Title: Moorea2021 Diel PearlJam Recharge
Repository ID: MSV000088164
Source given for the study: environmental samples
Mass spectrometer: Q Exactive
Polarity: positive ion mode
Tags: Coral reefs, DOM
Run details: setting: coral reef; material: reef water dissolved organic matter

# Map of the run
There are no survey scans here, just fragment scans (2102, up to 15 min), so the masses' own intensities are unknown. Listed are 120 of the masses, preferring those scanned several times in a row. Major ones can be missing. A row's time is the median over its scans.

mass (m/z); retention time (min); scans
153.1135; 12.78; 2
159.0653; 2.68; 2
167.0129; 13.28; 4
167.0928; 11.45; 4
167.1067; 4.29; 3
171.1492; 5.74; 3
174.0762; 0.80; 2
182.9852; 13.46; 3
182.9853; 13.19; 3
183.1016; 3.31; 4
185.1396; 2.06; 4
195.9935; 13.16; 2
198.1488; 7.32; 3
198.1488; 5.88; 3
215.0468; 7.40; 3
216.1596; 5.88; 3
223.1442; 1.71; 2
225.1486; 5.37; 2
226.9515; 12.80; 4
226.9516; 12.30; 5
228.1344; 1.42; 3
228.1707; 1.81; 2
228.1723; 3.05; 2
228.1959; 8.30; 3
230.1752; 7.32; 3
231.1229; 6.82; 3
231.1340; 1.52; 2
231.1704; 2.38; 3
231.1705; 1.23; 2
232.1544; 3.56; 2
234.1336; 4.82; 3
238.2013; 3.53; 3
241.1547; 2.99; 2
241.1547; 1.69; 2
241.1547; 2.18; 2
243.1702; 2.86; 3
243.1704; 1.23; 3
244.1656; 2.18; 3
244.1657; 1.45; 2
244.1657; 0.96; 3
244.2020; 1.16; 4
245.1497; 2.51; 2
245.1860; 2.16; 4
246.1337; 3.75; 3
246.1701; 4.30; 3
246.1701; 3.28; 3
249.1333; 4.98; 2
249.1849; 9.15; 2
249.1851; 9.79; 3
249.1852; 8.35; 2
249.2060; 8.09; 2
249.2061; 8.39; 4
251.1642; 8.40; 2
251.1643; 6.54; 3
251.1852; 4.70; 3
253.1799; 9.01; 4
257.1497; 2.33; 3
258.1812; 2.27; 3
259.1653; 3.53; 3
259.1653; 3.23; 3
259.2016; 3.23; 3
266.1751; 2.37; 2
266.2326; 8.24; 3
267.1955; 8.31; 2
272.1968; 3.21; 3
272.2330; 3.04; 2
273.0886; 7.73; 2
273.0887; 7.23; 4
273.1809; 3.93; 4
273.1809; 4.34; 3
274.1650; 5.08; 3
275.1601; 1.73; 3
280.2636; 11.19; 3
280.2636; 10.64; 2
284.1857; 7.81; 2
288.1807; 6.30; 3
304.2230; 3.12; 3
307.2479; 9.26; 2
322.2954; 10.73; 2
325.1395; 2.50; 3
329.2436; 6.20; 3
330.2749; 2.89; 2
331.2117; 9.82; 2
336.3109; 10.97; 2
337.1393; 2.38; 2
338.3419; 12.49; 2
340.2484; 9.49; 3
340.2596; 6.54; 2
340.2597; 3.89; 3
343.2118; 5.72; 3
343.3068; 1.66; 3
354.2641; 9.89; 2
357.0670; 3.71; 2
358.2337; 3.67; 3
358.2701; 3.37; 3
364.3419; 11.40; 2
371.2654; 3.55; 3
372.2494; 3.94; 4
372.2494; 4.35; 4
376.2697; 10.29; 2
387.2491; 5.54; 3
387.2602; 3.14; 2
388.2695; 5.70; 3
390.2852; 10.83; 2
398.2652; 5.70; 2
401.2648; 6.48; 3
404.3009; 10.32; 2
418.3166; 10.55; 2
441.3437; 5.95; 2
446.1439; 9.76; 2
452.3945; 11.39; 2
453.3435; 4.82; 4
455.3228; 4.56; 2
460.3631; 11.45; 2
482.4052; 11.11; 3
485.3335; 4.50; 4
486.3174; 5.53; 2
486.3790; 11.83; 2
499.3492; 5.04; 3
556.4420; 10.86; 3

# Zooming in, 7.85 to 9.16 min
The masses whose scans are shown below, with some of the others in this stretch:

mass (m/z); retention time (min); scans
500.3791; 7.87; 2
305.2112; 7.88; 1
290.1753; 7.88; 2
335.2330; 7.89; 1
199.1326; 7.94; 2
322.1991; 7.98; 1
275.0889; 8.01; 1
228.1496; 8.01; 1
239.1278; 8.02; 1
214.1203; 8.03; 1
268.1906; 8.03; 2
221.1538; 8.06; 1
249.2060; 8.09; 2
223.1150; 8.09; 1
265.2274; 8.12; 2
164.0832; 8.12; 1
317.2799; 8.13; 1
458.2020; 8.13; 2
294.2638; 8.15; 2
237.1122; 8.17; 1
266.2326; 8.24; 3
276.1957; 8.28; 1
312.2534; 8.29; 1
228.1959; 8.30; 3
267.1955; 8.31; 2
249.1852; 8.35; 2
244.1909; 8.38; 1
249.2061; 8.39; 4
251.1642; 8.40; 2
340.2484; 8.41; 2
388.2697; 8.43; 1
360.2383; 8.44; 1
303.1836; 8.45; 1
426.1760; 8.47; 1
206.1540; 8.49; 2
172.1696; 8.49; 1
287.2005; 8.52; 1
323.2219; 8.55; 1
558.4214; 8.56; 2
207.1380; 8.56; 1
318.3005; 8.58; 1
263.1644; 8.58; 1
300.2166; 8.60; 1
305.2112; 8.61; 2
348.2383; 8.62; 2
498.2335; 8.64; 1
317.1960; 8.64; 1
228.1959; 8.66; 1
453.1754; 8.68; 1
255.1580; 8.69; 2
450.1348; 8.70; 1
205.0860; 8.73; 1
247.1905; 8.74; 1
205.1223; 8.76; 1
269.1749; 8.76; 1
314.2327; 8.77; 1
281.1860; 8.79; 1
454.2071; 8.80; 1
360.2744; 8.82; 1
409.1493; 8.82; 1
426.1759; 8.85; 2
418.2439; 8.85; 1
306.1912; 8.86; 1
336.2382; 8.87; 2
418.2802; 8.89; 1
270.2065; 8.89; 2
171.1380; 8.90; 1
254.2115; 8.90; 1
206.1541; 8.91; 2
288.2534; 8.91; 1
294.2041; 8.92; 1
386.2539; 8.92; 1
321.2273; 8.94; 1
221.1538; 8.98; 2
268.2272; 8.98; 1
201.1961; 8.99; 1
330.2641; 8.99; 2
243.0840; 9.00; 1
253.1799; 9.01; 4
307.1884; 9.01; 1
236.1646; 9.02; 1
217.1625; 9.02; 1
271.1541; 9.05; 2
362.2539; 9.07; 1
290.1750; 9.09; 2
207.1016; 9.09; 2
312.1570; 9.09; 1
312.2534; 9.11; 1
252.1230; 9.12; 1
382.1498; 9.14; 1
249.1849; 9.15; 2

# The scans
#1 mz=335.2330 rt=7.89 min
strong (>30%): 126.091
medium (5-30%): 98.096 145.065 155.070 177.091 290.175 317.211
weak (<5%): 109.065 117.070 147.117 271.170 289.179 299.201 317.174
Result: Ion formula C19H31N2O3+; adduct and structure open.
Peaks:
- 98.096 C6H12N+
- 126.091 C7H12NO+
- 145.065 C10H9O+
- 155.070 C8H11O3+
- 177.091 C11H13O2+
- 290.175 C17H24NO3+ (loss of C2H7N)

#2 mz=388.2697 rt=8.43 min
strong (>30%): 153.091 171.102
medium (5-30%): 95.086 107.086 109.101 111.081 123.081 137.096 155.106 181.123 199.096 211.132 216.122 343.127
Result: C20H38NO6+; most likely C20H34O6 as [M+NH4]+. No structure assigned.
Peaks:
- 95.086 C7H11+
- 107.086 C8H11+
- 109.101 C8H13+
- 111.081 C7H11O+
- 123.081 C8H11O+
- 137.096 C9H13O+
- 153.091 C9H13O2+
- 155.106 C9H15O2+
- 171.102 C9H15O3+
- 181.123 C11H17O2+
- 199.096 C10H15O4+

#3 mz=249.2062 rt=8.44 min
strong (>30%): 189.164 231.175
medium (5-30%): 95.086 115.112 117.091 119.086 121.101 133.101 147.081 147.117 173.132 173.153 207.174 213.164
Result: Tentative composition C13H29O4+. A better scan would help confirm this. Much of the strong signal is not assigned to this ion.

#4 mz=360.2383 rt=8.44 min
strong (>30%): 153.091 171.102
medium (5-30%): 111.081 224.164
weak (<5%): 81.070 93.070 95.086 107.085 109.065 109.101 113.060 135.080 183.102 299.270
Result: C18H34NO6+; most likely C18H30O6 as [M+NH4]+. No structure assigned.
Peaks:
- 81.070 C6H9+
- 111.081 C7H11O+
- 153.091 C9H13O2+
- 171.102 C9H15O3+
- 224.164 C13H22NO2+

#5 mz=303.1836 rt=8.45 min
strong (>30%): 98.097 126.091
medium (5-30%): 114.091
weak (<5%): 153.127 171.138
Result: By mass alone: 126.091 C7H12NO+, 114.091 C6H12NO+, 98.097 C6H12N+.

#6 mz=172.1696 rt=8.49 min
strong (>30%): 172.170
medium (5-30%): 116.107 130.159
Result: C10H22NO+; most likely C10H21NO as [M+H]+. No structure assigned.
Possible structures for C10H21NO [M+H]+ (probability):
- N,N-Dibutylacetamide, CCCCN(CCCC)C(C)=O: 39%
- not listed: 61%
Peaks:
- 116.107 C6H14NO+ (loss of C4H8)
- 130.159 C8H20N+ (loss of C2H2O)
- 172.170 precursor

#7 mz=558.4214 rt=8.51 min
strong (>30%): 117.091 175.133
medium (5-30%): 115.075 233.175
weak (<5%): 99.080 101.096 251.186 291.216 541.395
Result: Tentatively PPG (9), CC(O)COC(C)COC(C)COC(C)COC(C)COC(C)COC(C)COC(C)COC(C)CO (C27H56O10, [M+NH4]+). Class: Organooxygen compounds.
Possible structures for C27H56O10 [M+NH4]+ (probability):
- PPG (9), CC(O)COC(C)COC(C)COC(C)COC(C)COC(C)COC(C)COC(C)COC(C)CO: 67%
- not listed: 33%
Peaks:
- 115.075 C6H11O2+
- 117.091 C6H13O2+
- 175.133 C9H19O3+
- 233.175 C12H25O4+

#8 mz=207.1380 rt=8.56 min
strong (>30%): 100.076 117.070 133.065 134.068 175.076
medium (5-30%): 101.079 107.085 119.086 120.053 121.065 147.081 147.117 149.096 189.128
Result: C13H19O2+; most likely C13H18O2 as [M+H]+. No structure assigned.

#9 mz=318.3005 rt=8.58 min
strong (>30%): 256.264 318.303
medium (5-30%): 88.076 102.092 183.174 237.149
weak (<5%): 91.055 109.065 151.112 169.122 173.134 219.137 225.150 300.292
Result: Candidate ion formulas, none certain: C18H40NO3+ 0.88. If right, neutral C18H39NO3, [M+H]+. If C18H40NO3+: fragment formulas: 256.264 C16H34NO+, 169.122 C10H17O2+, 151.112 C10H15O+, 109.065 C7H9O+, 102.092 C5H12NO+, 91.055 C7H7+, 88.076 C4H10NO+.

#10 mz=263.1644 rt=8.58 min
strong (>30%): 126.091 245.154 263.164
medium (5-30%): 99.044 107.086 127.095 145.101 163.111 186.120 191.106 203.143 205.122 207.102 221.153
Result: Ion formula C16H23O3+; adduct and structure open.
Peaks:
- 99.044 C5H7O2+
- 107.086 C8H11+
- 145.101 C11H13+
- 163.111 C11H15O+
- 191.106 C12H15O2+ (loss of C4H8O)
- 203.143 C14H19O+ (loss of C2H4O2)
- 205.122 C13H17O2+ (loss of C3H6O)
- 207.102 C12H15O3+ (loss of C4H8)
- 221.153 C14H21O2+ (loss of C2H2O)
- 245.154 C16H21O2+ (loss of H2O)
- 263.164 precursor

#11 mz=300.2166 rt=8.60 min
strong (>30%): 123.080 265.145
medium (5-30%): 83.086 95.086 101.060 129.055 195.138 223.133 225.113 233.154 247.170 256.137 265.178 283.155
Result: Tentative composition C16H30NO4+. A better scan would help confirm this.
Peaks:
- 83.086 C6H11+
- 95.086 C7H11+
- 101.060 C5H9O2+
- 123.080 C8H11O+
- 129.055 C6H9O3+
- 195.138 C12H19O2+
- 223.133 C13H19O3+
- 233.154 C15H21O2+
- 247.170 C16H23O2+ (loss of 2 H2O + NH3)

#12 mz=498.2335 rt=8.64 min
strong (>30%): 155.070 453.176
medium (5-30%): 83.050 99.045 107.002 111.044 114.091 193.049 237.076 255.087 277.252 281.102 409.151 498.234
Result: Tentative composition C24H36NO10+. The call may need more than this one scan.
Peaks:
- 83.050 C5H7O+
- 99.045 C5H7O2+
- 111.044 C6H7O2+
- 155.070 C8H11O3+
- 193.049 C10H9O4+
- 237.076 C12H13O5+
- 255.087 C12H15O6+
- 281.102 C14H17O6+
- 409.151 C20H25O9+ (loss of C4H11NO)
- 453.176 C22H29O10+ (loss of C2H7N)
- 498.234 precursor

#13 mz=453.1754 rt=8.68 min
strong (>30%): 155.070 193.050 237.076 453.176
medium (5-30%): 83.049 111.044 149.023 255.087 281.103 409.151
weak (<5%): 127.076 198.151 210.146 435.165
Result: Tentative composition C22H29O10+. Class: Carboxylic acids and derivatives.
Peaks:
- 83.049 C5H7O+
- 111.044 C6H7O2+
- 127.076 C7H11O2+
- 149.023 C8H5O3+
- 155.070 C8H11O3+
- 193.050 C10H9O4+
- 237.076 C12H13O5+
- 255.087 C12H15O6+
- 281.103 C14H17O6+
- 409.151 C20H25O9+ (loss of C2H4O)
- 435.165 C22H27O9+ (loss of H2O)
- 453.176 precursor

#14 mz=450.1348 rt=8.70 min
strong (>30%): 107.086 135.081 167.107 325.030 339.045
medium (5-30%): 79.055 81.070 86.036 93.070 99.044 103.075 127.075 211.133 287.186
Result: By mass alone: 167.107 C10H15O2+, 135.081 C9H11O+, 127.075 C7H11O2+, 107.086 C8H11+, 103.075 C5H11O2+, 99.044 C5H7O2+, 93.070 C7H9+, 81.070 C6H9+, 79.055 C6H7+.

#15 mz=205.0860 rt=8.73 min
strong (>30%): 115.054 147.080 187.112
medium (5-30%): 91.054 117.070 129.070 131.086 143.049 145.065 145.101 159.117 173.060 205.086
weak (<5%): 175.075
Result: Ion formula C12H13O3+; adduct and structure open.
Peaks:
- 91.054 C7H7+
- 115.054 C9H7+ (loss of C3H6O3)
- 117.070 C9H9+ (loss of C3H4O3)
- 129.070 C10H9+ (loss of C2H4O3)
- 131.086 C10H11+ (loss of C2H2O3)
- 143.049 C10H7O+ (loss of C2H6O2)
- 145.065 C10H9O+ (loss of C2H4O2)
- 147.080 C10H11O+ (loss of C2H2O2)
- 173.060 C11H9O2+ (loss of CH4O)
- 175.075 C11H11O2+ (loss of CH2O)
- 205.086 precursor

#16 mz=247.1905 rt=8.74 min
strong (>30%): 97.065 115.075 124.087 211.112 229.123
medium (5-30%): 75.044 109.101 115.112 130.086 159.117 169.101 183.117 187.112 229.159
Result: Ion formula C13H27O4+; adduct and structure open. Another ion of the same compound would help confirm this.

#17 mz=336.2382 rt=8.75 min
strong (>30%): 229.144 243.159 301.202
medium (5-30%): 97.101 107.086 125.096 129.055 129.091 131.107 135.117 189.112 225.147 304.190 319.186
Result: C16H34NO6+; most likely C16H30O6 as [M+NH4]+. No structure assigned.
Peaks:
- 97.101 C7H13+
- 107.086 C8H11+
- 125.096 C8H13O+
- 129.055 C6H9O3+
- 129.091 C7H13O2+
- 131.107 C7H15O2+
- 135.117 C10H15+
- 189.112 C9H17O4+
- 243.159 C13H23O4+
- 301.202 C16H29O5+ (loss of H2O + NH3)

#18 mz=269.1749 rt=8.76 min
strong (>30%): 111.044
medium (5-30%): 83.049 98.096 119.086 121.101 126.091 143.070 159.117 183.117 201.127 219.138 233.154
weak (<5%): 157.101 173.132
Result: C15H25O4+; most likely C15H24O4 as [M+H]+. No structure assigned.
Peaks:
- 83.049 C5H7O+
- 111.044 C6H7O2+
- 119.086 C9H11+
- 121.101 C9H13+
- 143.070 C7H11O3+
- 157.101 C12H13+
- 159.117 C12H15+
- 173.132 C13H17+
- 183.117 C14H15+
- 201.127 C14H17O+
- 219.138 C14H19O2+
- 233.154 C15H21O2+ (loss of 2 H2O)

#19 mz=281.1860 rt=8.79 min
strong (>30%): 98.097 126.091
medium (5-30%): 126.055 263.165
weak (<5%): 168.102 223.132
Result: Tentative composition C15H25N2O3+.
Peaks:
- 98.097 C6H12N+
- 126.055 C6H8NO2+
- 126.091 C7H12NO+

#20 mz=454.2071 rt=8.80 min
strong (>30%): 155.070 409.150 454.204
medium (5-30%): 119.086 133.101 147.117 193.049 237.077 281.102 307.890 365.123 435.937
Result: Candidate ion formulas, none certain: C22H32NO9+ 0.80. If C22H32NO9+: peaks explained: 409.150 C20H25O9+, 365.123 C18H21O8+, 281.102 C14H17O6+, 237.077 C12H13O5+, 193.049 C10H9O4+, 155.070 C8H11O3+, 147.117 C11H15+, 133.101 C10H13+, 119.086 C9H11+. Losses from the precursor: C2H7N to 409.150.

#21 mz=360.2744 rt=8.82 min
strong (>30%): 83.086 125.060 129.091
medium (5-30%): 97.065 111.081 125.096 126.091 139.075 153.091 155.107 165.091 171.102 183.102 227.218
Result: Tentative composition C19H38NO5+.
Peaks:
- 83.086 C6H11+
- 97.065 C6H9O+
- 111.081 C7H11O+
- 125.060 C7H9O2+
- 125.096 C8H13O+
- 126.091 C7H12NO+
- 129.091 C7H13O2+
- 139.075 C8H11O2+
- 153.091 C9H13O2+
- 155.107 C9H15O2+
- 165.091 C10H13O2+
- 171.102 C9H15O3+
- 183.102 C10H15O3+

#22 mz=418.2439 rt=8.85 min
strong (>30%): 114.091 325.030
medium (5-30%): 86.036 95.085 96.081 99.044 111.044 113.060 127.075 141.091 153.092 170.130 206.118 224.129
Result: Tentative composition C20H36NO8+. A better scan would help confirm this.
Peaks:
- 95.085 C7H11+
- 96.081 C6H10N+
- 99.044 C5H7O2+
- 111.044 C6H7O2+
- 113.060 C6H9O2+
- 114.091 C6H12NO+
- 127.075 C7H11O2+
- 141.091 C8H13O2+
- 153.092 C9H13O2+
- 206.118 C12H16NO2+
- 224.129 C12H18NO3+

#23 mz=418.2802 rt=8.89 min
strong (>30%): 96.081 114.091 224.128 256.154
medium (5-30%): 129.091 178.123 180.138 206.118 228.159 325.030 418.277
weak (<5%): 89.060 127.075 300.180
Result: C21H40NO7+; most likely C21H39NO7 as [M+H]+. No structure assigned.
Peaks:
- 89.060 C4H9O2+
- 96.081 C6H10N+
- 114.091 C6H12NO+
- 129.091 C7H13O2+
- 178.123 C11H16NO+
- 180.138 C11H18NO+
- 206.118 C12H16NO2+
- 224.128 C12H18NO3+
- 228.159 C12H22NO3+
- 256.154 C13H22NO4+
- 300.180 C15H26NO5+
- 418.277 precursor

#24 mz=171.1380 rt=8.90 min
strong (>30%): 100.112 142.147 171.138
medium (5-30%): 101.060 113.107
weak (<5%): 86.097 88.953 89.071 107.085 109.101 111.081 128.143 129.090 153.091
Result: C10H19O2+; most likely C10H18O2 as [M+H]+. No structure assigned. Much of the strong signal is not assigned to this ion.

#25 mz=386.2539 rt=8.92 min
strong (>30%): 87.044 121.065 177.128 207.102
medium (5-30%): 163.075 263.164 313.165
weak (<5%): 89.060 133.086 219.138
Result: [M+NH4]+ of C20H32O6, probably Cc1cc(CCC(=O)OCCOCCOCCO)cc(C(C)(C)C)c1O. Class: Benzene and substituted derivatives.
Possible structures for C20H32O6 [M+NH4]+ (probability):
- Cc1cc(CCC(=O)OCCOCCOCCO)cc(C(C)(C)C)c1O: 80%
- not listed: 20%
Peaks:
- 87.044 C4H7O2+
- 121.065 C8H9O+
- 163.075 C10H11O2+
- 177.128 C12H17O+
- 207.102 C12H15O3+
- 313.165 C16H25O6+ (loss of C4H11N)

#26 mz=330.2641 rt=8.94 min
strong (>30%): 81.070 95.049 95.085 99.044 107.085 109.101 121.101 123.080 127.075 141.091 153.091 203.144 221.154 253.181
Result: Tentative composition C18H36NO4+. A better scan would help confirm this.
Peaks:
- 81.070 C6H9+
- 95.049 C6H7O+
- 95.085 C7H11+
- 99.044 C5H7O2+
- 107.085 C8H11+
- 109.101 C8H13+
- 121.101 C9H13+
- 123.080 C8H11O+
- 127.075 C7H11O2+
- 141.091 C8H13O2+
- 153.091 C9H13O2+
- 253.181 C15H25O3+

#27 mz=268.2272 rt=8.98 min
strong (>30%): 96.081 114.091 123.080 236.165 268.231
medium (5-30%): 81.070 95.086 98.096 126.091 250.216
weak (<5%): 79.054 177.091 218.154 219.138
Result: Ion formula C16H30NO2+; adduct and structure open.
Peaks:
- 79.054 C6H7+
- 81.070 C6H9+
- 95.086 C7H11+
- 96.081 C6H10N+
- 98.096 C6H12N+
- 114.091 C6H12NO+
- 123.080 C8H11O+
- 126.091 C7H12NO+
- 250.216 C16H28NO+ (loss of H2O)

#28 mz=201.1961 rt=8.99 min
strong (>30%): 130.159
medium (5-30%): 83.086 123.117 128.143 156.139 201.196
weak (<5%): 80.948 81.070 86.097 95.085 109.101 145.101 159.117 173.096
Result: C11H25N2O+; most likely C11H24N2O as [M+H]+. No structure assigned.
Peaks:
- 81.070 C6H9+
- 83.086 C6H11+
- 123.117 C9H15+
- 128.143 C8H18N+ (loss of C3H7NO)
- 130.159 C8H20N+ (loss of C3H5NO)
- 156.139 C9H18NO+ (loss of C2H7N)
- 201.196 precursor

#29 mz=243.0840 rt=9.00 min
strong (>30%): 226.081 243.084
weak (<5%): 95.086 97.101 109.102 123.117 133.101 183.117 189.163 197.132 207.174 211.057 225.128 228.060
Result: C15H15OS+; most likely C15H14OS as [M+H]+. No structure assigned.
Possible structures for C15H14OS [M+H]+ (probability):
- 9,9-dimethylthioxanthene 10-oxide, CC1(C)c2ccccc2S(=O)c2ccccc21: 10%
- 2,7-dimethyl-9H-thioxanthene 10-oxide, Cc1ccc2c(c1)Cc1cc(C)ccc1S2=O: 7%
- 2-ethyl-8-methyldibenzothiophene 5-oxide, CCc1ccc2c(c1)-c1cc(C)ccc1S2=O: 4%
- 1,2-dimethyl-9H-thioxanthene 10-oxide, Cc1ccc2c(c1C)Cc1ccccc1S2=O: 4%
- not listed: 75%
Peaks:
- 211.057 C14H11S+ (loss of CH4O)
- 226.081 C15H14S+•
- 243.084 precursor

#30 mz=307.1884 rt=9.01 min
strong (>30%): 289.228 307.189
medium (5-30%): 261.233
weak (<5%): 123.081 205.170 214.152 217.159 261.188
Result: Tentative composition C16H28NaO4+. Another ion of the same compound would help confirm this. Much of the strong signal is not assigned to this ion.

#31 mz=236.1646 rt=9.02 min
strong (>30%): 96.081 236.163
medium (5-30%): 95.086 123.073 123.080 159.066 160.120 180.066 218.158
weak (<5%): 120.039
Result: Ion formula C14H22NO2+; adduct and structure open.

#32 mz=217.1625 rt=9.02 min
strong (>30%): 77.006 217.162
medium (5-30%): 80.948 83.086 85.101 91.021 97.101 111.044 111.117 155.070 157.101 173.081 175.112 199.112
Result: Tentative composition C12H25OS+. The call may need more than this one scan.

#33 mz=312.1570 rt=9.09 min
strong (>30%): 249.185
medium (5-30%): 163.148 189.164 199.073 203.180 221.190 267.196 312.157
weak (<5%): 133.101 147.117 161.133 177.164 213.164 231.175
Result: Tentative composition C17H23NNaO3+. Much of the strong signal is not assigned to this ion.

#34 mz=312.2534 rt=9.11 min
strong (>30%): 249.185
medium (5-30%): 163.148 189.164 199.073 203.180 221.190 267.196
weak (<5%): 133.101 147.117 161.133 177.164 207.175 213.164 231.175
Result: C18H34NO3+; most likely C18H30O3 as [M+NH4]+. No structure assigned.
Peaks:
- 163.148 C12H19+
- 203.180 C15H23+
- 221.190 C15H25O+ (loss of C3H9NO2)
- 249.185 C16H25O2+
- 267.196 C16H27O3+ (loss of C2H7N)

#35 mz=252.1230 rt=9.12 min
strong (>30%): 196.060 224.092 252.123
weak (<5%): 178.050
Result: [M+H]+ of C13H17NO4, probably CCOC(=O)c1cc(C(=O)OCC)c(C)nc1C.
Possible structures for C13H17NO4 [M+H]+ (probability):
- CCOC(=O)c1cc(C(=O)OCC)c(C)nc1C: 73%
- diethyl 2-ethylpyridine-3,5-dicarboxylate, CCOC(=O)c1cnc(CC)c(C(=O)OCC)c1: 8%
- not listed: 19%
Peaks:
- 196.060 C9H10NO4+ (loss of C4H8)
- 224.092 C11H14NO4+ (loss of C2H4)
- 252.123 precursor

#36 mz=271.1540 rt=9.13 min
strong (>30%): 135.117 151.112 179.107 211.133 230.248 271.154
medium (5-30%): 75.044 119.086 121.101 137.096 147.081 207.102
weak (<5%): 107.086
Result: C14H23O5+; most likely C14H22O5 as [M+H]+. No structure assigned.
Peaks:
- 75.044 C3H7O2+
- 119.086 C9H11+
- 121.101 C9H13+
- 135.117 C10H15+
- 137.096 C9H13O+
- 147.081 C10H11O+
- 151.112 C10H15O+
- 179.107 C11H15O2+ (loss of C3H8O3)
- 207.102 C12H15O3+
- 211.133 C12H19O3+ (loss of C2H4O2)
- 271.154 precursor

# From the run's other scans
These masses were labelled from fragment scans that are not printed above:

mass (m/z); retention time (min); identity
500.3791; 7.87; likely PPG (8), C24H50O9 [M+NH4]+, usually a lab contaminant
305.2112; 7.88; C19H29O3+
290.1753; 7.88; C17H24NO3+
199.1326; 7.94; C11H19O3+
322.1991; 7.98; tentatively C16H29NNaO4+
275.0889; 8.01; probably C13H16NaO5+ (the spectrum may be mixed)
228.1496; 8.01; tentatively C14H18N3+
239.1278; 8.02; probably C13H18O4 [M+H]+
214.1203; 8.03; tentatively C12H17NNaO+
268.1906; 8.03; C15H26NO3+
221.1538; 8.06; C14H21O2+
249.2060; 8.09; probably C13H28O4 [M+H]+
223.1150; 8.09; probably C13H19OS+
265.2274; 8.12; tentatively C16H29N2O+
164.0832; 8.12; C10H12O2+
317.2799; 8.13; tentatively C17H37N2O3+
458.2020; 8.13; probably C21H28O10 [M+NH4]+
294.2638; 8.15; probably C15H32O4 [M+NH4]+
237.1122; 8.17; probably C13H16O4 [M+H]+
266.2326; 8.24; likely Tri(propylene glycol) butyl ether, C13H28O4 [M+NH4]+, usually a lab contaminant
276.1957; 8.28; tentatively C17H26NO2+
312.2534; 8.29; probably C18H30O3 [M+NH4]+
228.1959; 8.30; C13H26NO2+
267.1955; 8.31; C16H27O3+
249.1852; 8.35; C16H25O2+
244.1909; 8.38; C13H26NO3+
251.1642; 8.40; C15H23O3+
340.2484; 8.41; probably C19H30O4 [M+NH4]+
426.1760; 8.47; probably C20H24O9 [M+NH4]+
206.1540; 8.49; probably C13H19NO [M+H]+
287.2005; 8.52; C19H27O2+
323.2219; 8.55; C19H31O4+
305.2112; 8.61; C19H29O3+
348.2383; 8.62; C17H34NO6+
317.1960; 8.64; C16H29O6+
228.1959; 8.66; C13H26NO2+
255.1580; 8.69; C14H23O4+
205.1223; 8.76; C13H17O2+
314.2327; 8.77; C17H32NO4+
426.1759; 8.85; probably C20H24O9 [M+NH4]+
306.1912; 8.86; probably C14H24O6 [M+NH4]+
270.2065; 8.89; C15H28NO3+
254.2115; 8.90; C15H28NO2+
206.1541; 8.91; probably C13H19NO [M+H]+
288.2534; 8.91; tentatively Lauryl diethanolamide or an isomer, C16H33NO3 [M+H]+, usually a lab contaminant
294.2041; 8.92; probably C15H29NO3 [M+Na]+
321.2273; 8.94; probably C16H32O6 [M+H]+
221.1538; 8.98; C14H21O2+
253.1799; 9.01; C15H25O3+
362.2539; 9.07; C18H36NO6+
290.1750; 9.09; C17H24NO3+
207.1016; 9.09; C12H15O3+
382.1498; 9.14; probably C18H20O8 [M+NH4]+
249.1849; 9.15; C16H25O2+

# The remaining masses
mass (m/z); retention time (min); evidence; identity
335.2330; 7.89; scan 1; C19H31N2O3+
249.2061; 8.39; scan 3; tentatively C13H29O4+ (the spectrum may be mixed)
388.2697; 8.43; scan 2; probably C20H34O6 [M+NH4]+
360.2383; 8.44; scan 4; probably C18H30O6 [M+NH4]+
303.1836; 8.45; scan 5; unlabelled
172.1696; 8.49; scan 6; probably C10H21NO [M+H]+
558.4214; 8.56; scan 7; tentatively PPG (9), C27H56O10 [M+NH4]+, usually a lab contaminant
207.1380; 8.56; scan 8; probably C13H18O2 [M+H]+
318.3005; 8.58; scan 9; unlabelled
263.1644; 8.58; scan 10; C16H23O3+
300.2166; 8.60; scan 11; tentatively C16H30NO4+
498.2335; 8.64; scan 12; tentatively C24H36NO10+
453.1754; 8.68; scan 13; tentatively C22H29O10+
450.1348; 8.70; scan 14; unlabelled
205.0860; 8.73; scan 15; C12H13O3+
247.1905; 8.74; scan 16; probably C13H27O4+
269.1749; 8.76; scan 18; probably C15H24O4 [M+H]+
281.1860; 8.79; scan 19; tentatively C15H25N2O3+
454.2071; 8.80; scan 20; unlabelled
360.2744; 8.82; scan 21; tentatively C19H38NO5+
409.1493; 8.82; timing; probably [M+H]+ of the molecule that gives 426.1759 (C20H24O9)
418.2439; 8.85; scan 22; tentatively C20H36NO8+
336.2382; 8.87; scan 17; probably C16H30O6 [M+NH4]+
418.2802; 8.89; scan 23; probably C21H39NO7 [M+H]+
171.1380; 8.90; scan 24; probably C10H18O2 [M+H]+ (the spectrum may be mixed)
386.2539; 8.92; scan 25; likely Cc1cc(CCC(=O)OCCOCCOCCO)cc(C(C)(C)C)c1O, C20H32O6 [M+NH4]+, usually a lab contaminant
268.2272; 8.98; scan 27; C16H30NO2+
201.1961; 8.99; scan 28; probably C11H24N2O [M+H]+
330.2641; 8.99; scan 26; tentatively C18H36NO4+
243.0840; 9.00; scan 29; probably C15H14OS [M+H]+
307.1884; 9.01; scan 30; tentatively C16H28NaO4+ (the spectrum may be mixed)
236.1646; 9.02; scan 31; probably C14H22NO2+
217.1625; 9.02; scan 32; tentatively C12H25OS+
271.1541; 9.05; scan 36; probably C14H22O5 [M+H]+
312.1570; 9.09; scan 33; tentatively C17H23NNaO3+ (the spectrum may be mixed)
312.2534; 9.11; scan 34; probably C18H30O3 [M+NH4]+
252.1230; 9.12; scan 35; likely CCOC(=O)c1cc(C(=O)OCC)c(C)nc1C, C13H17NO4 [M+H]+

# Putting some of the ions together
- At 8.85 min, 2 masses probably come from one molecule, C20H24O9: 426.1759 [M+NH4]+ and 409.1493 [M+H]+.